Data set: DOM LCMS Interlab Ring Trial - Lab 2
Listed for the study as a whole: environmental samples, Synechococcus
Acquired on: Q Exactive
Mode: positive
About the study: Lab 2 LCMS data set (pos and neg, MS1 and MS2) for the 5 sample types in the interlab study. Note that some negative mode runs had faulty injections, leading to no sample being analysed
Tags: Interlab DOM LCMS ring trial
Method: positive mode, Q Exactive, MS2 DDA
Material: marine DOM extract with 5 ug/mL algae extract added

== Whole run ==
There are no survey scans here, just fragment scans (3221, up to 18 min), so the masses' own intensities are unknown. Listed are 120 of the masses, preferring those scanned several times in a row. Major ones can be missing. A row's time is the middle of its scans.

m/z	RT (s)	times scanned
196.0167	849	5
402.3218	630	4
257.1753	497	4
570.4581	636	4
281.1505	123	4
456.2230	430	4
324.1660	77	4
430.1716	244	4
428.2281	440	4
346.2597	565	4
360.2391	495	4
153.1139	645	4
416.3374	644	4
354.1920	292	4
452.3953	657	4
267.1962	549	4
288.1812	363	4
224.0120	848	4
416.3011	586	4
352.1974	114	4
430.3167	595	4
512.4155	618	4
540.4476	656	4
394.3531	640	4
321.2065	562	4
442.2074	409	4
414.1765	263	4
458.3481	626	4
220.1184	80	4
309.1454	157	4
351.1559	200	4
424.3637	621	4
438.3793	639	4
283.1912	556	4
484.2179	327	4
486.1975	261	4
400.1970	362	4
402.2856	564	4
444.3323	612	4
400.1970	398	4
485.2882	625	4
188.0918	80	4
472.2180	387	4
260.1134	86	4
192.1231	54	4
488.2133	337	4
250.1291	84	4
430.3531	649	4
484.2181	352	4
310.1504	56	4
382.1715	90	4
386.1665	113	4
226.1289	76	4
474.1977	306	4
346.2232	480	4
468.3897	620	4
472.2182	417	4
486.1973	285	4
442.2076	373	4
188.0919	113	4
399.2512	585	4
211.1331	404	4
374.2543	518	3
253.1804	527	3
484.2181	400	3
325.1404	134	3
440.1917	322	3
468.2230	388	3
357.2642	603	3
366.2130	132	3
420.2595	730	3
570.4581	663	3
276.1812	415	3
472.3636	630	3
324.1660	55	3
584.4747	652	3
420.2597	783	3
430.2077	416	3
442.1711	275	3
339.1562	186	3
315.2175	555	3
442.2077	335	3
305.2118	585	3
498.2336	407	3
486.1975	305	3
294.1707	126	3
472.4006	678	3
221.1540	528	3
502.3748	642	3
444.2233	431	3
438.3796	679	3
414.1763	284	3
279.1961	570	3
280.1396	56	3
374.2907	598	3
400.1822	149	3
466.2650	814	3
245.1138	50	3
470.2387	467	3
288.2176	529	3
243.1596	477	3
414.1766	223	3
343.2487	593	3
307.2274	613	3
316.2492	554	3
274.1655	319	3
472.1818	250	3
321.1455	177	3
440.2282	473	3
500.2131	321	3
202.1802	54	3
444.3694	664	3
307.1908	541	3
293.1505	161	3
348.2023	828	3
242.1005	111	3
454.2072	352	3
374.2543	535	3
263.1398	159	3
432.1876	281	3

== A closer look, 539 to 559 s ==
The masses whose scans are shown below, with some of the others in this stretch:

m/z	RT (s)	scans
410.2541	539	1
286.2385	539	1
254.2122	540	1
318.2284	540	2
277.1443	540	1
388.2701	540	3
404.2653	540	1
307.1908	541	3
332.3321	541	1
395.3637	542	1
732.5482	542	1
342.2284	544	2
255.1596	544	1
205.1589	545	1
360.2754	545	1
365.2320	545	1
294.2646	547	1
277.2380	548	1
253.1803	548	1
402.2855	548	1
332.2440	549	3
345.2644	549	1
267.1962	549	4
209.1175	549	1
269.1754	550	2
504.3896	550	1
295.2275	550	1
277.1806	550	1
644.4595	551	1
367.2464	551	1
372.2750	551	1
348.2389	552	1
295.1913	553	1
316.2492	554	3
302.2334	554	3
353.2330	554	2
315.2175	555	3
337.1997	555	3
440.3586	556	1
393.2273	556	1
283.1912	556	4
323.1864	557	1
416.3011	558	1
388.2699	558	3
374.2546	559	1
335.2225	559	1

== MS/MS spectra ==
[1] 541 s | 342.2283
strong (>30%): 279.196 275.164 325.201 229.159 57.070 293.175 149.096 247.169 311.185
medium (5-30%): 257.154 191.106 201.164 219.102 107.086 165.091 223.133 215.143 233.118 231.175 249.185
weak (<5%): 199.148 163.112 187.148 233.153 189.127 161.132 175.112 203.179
Ion C18H32NO5+, likely [M+NH4]+ of C18H28O5; structure open. (p = 0.99)

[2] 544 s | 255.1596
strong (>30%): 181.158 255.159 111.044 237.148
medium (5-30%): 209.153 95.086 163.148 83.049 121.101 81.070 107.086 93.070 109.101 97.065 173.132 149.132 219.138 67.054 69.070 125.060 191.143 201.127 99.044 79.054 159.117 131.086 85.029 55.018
Composition C14H23O4+; not identified further. (p = 1.00)

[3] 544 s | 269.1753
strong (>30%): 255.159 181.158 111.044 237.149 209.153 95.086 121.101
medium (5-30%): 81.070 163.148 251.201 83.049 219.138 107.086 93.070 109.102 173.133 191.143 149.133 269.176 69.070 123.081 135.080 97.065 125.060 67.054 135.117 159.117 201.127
Composition C15H25O4+; not identified further. (p = 1.00)

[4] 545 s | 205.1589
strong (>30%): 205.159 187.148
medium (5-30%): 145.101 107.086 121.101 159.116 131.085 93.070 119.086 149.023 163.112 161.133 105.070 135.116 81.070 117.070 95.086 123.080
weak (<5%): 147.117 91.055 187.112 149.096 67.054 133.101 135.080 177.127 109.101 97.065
Composition C14H21O+; not identified further. (p = 1.00)

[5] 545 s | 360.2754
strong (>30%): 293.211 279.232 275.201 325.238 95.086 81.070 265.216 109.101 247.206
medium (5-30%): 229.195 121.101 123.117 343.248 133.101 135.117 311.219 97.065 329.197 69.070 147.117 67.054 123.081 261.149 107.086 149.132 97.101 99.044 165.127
Composition C19H38NO5+; not identified further. (p = 1.00)

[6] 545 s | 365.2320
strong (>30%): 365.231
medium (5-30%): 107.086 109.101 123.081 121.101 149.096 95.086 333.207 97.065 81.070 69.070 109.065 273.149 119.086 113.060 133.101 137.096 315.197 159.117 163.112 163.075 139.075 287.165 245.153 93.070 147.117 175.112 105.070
Neutral losses: CH4O to 333.207. Tentative composition C19H34NaO5+. This ion alone may not settle the call. (p = 0.80)

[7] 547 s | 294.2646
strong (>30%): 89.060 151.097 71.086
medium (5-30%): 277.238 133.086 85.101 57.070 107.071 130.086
Neutral losses: NH3 to 277.238. Tentatively 2-[2-(2-nonoxyethoxy)ethoxy]ethanol, CCCCCCCCCOCCOCCOCCO (C15H32O4, [M+NH4]+). (p = 0.52).
Chance of each structure for C15H32O4 [M+NH4]+:
2-[2-(2-nonoxyethoxy)ethoxy]ethanol, CCCCCCCCCOCCOCCOCCO (0.52)
2-[2-[2-(7-methyloctoxy)ethoxy]ethoxy]ethanol, CC(C)CCCCCCOCCOCCOCCO (0.03)
other (0.45)

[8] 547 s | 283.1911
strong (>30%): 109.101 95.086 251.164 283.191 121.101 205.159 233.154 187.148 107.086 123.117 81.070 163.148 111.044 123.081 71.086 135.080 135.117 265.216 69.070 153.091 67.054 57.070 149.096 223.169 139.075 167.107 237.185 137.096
Composition C16H27O4+; not identified further. (p = 1.00)

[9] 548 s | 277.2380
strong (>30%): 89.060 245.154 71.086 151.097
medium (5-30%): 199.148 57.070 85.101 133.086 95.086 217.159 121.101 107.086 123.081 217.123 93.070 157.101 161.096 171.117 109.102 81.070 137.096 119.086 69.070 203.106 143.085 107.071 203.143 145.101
Comes out with scan 7, and the two masses fit one molecule, C15H32O4, as [M+NH4]+ there and [M+H]+ here. Tentatively 2-[2-(2-nonoxyethoxy)ethoxy]ethanol, CCCCCCCCCOCCOCCOCCO (C15H32O4, [M+H]+). (p = 0.56).
Chance of each structure for C15H32O4 [M+H]+:
2-[2-(2-nonoxyethoxy)ethoxy]ethanol, CCCCCCCCCOCCOCCOCCO (0.56)
other (0.44)

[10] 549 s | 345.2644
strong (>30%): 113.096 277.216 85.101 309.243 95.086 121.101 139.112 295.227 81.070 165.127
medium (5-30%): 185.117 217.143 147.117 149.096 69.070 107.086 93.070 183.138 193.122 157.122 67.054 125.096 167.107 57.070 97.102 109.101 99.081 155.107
Neutral losses: 2 H2O to 309.243. A weak lead: FA 18:1;O3 methyl ester, C19H36O5, [M+H]+. (p = 0.54)

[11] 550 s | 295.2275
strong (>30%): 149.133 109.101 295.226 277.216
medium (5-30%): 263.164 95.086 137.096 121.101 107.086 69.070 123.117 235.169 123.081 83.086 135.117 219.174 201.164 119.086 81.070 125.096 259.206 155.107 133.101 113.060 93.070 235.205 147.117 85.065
Composition C18H31O3+; not identified further. (p = 0.99)

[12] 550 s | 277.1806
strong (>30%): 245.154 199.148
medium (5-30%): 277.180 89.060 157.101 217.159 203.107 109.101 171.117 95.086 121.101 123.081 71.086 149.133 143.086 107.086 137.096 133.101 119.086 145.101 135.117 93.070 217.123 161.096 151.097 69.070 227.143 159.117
Composition C17H25O3+; not identified further. (p = 1.00)

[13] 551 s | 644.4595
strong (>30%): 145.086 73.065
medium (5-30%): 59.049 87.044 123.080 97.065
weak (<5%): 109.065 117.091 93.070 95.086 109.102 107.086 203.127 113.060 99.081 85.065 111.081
Ion C31H66NO12+, likely [M+NH4]+ of C31H62O12; structure open. (p = 0.71)

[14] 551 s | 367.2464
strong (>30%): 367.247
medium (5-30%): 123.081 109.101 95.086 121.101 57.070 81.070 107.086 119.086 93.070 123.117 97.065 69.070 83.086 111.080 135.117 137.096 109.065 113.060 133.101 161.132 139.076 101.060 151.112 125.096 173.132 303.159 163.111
Appears at about the same time as scan 10, and the two masses fit one molecule, C19H36O5, as [M+H]+ there and [M+Na]+ here. That would make the ion C19H36NaO5+.

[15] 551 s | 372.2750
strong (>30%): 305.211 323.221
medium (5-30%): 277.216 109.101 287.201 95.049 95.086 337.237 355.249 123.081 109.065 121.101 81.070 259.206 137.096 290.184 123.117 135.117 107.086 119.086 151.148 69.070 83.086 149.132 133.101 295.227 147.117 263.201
Ion C20H38NO5+, likely [M+NH4]+ of C20H34O5; structure open. (p = 0.97)

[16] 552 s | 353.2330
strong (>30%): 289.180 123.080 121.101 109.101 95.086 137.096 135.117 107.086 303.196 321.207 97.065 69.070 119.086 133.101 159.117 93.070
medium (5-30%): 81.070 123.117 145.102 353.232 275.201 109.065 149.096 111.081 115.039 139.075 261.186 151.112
Composition C20H33O5+; not identified further. (p = 1.00)

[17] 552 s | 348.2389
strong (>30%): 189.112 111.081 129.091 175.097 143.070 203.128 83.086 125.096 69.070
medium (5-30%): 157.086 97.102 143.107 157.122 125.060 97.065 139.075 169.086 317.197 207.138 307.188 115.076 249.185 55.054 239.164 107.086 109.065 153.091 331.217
Neutral losses: CH5N to 317.197. Ion C17H34NO6+, likely [M+NH4]+ of C17H30O6; structure open. (p = 0.74)

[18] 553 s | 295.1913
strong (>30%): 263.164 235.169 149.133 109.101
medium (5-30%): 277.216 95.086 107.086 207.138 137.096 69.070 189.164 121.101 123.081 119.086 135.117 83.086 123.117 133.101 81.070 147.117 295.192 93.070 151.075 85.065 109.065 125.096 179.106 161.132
Ion C17H27O4+, likely [M+H]+ of C17H26O4; structure open. (p = 0.96)

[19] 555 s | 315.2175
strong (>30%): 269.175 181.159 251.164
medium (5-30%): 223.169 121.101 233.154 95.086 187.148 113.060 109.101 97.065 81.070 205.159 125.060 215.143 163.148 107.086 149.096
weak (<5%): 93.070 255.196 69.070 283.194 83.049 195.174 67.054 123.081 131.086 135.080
Ion C17H31O5+, likely [M+H]+ of C17H30O5; structure open. (p = 0.94)

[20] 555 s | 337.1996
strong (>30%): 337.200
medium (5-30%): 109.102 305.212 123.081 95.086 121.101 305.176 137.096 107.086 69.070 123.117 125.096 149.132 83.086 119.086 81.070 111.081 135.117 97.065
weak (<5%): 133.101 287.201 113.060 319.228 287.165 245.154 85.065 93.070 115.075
Comes out with scan 19, and the two masses fit one molecule, C17H30O5, as [M+H]+ there and [M+Na]+ here. From this scan alone: Small ions: 137.096 C9H13O+, 121.101 C9H13+, 109.102 C8H13+, 107.086 C8H11+, 95.086 C7H11+. Formula: undetermined. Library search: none.

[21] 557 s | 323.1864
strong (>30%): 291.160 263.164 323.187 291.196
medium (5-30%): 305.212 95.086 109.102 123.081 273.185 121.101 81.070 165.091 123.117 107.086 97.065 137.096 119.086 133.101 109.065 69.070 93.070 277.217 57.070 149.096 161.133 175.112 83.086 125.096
Composition C18H27O5+; not identified further. (p = 0.98)

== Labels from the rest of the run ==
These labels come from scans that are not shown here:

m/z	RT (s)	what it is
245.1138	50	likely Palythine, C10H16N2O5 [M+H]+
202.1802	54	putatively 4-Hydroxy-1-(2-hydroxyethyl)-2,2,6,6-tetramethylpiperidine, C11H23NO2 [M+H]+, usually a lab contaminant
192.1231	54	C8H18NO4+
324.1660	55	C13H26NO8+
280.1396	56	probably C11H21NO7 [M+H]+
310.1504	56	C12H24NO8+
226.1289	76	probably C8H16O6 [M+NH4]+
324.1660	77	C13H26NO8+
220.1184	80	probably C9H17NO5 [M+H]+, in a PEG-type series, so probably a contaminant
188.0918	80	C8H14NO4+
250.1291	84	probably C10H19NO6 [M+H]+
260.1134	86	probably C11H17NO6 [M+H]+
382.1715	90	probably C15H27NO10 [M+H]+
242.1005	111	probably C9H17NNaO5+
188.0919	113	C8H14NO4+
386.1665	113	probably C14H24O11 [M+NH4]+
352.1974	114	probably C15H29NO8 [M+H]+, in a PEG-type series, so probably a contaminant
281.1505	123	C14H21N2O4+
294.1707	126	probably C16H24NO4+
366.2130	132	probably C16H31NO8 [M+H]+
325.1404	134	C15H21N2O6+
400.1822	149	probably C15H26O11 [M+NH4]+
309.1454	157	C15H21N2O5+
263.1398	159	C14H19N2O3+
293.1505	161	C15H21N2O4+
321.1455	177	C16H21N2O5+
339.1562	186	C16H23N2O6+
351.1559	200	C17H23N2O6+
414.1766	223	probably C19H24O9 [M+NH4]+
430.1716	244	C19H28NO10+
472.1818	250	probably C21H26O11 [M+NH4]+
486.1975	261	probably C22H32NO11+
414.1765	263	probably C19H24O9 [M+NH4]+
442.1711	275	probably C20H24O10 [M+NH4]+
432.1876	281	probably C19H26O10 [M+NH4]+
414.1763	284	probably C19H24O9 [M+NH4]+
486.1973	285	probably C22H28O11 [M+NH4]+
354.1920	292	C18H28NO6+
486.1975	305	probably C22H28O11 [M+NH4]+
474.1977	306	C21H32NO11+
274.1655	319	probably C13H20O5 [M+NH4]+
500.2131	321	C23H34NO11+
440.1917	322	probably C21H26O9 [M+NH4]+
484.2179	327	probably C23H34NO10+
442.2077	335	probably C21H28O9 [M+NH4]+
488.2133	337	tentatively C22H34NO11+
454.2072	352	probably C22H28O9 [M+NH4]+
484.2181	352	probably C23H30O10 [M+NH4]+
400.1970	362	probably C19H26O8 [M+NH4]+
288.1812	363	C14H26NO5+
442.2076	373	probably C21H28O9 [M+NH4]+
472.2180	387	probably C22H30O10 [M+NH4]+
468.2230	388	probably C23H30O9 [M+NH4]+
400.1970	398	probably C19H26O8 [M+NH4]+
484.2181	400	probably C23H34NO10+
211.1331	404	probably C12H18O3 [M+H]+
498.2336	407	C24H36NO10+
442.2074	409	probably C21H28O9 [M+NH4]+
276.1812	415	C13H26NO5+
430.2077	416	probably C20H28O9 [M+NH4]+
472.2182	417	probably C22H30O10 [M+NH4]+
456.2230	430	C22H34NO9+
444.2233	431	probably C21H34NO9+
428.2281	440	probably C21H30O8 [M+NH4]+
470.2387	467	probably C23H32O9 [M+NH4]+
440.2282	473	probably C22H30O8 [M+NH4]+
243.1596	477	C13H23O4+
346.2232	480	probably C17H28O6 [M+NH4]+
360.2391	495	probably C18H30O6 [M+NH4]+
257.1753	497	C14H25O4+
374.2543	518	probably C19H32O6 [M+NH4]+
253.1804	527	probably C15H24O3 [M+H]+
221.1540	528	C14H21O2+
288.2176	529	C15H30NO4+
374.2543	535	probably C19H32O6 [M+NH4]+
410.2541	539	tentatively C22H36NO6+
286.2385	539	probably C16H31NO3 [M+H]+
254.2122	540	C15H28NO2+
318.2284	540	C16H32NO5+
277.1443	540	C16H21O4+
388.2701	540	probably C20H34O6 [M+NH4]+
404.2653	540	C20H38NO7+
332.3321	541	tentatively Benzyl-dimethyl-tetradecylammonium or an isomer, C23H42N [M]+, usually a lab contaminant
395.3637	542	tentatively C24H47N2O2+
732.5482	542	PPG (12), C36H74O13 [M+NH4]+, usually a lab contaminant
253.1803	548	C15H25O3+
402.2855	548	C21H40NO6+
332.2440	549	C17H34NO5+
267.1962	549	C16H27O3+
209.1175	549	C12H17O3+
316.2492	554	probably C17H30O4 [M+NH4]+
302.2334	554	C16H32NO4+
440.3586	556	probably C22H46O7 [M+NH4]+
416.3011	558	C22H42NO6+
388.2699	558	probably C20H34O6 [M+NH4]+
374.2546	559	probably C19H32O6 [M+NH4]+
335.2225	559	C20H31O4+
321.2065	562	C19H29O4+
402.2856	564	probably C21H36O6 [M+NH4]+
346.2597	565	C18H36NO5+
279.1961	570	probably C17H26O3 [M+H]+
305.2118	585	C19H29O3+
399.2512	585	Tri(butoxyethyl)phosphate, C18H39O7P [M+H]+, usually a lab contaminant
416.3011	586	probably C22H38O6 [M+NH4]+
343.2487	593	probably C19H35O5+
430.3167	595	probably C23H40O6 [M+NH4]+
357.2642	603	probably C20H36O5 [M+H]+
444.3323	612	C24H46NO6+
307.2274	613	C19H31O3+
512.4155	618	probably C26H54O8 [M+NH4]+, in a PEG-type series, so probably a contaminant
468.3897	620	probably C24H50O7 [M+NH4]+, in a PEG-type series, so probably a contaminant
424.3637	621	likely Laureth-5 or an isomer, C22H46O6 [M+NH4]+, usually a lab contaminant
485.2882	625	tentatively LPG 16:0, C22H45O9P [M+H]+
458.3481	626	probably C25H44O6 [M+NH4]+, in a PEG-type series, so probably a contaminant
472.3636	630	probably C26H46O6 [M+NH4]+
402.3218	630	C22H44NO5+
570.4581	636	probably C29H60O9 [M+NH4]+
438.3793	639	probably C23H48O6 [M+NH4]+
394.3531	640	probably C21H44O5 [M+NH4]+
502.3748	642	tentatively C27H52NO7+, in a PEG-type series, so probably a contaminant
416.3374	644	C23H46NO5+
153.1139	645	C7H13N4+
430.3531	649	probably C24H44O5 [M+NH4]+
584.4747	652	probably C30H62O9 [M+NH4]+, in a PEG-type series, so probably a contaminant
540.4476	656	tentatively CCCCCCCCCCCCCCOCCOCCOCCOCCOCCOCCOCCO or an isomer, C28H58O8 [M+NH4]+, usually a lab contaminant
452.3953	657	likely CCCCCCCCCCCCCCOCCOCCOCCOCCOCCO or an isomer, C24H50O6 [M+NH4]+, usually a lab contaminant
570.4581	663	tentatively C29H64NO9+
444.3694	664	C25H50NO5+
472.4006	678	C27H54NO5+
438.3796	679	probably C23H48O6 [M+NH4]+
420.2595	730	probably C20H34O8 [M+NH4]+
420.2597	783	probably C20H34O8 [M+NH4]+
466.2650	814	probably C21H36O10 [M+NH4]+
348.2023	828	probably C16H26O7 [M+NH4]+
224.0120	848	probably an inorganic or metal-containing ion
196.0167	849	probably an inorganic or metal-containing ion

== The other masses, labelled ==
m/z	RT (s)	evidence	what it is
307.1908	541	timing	probably [M+H-H2O]+ of the molecule that gives 342.2284 (C18H28O5)
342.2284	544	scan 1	probably C18H28O5 [M+NH4]+
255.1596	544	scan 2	C14H23O4+
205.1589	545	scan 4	C14H21O+
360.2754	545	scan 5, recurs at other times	C19H38NO5+ (perhaps background, or a peak's tail)
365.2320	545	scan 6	tentatively C19H34NaO5+
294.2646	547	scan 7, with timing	probably [M+NH4]+ of the molecule that gives 277.2380 (tentatively 2-[2-(2-nonoxyethoxy)ethoxy]ethanol), usually a lab contaminant
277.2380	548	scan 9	tentatively 2-[2-(2-nonoxyethoxy)ethoxy]ethanol, C15H32O4 [M+H]+, usually a lab contaminant
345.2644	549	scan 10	tentatively FA 18:1;O3 methyl ester, C19H36O5 [M+H]+
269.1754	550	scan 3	C15H25O4+
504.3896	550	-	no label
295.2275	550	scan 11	C18H31O3+
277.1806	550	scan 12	C17H25O3+
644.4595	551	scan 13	probably C31H62O12 [M+NH4]+
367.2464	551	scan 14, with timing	probably [M+Na]+ of the molecule that gives 345.2644 (tentatively FA 18:1;O3 methyl ester)
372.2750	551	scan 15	probably C20H34O5 [M+NH4]+
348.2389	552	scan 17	probably C17H30O6 [M+NH4]+
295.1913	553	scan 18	probably C17H26O4 [M+H]+
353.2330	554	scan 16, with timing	probably [M+H-H2O]+ of the molecule that gives 388.2699 (C20H34O6)
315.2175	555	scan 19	probably C17H30O5 [M+H]+
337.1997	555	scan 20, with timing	probably [M+Na]+ of the molecule that gives 315.2175 (C17H30O5)
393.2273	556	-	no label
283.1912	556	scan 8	C16H27O4+
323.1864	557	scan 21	C18H27O5+
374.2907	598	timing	probably [M+NH4]+ of the molecule that gives 357.2642 (C20H36O5)

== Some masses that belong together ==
- At 544 s, 2 masses probably come from one molecule, C18H28O5: 342.2284 [M+NH4]+ and 307.1908 [M+H-H2O]+.
- At 548 s, 2 masses probably come from one molecule, tentatively 2-[2-(2-nonoxyethoxy)ethoxy]ethanol (C15H32O4), usually a lab contaminant: 277.2380 [M+H]+ and 294.2646 [M+NH4]+.
- At 549 s, 2 masses probably come from one molecule, tentatively FA 18:1;O3 methyl ester (C19H36O5): 345.2644 [M+H]+ and 367.2464 [M+Na]+.
- At 555 s, 2 masses probably come from one molecule, C17H30O5: 315.2175 [M+H]+ and 337.1997 [M+Na]+.
- At 558 s, 2 masses probably come from one molecule, C20H34O6: 388.2699 [M+NH4]+ and 353.2330 [M+H-H2O]+.
- At 603 s, 2 masses probably come from one molecule, C20H36O5: 357.2642 [M+H]+ and 374.2907 [M+NH4]+.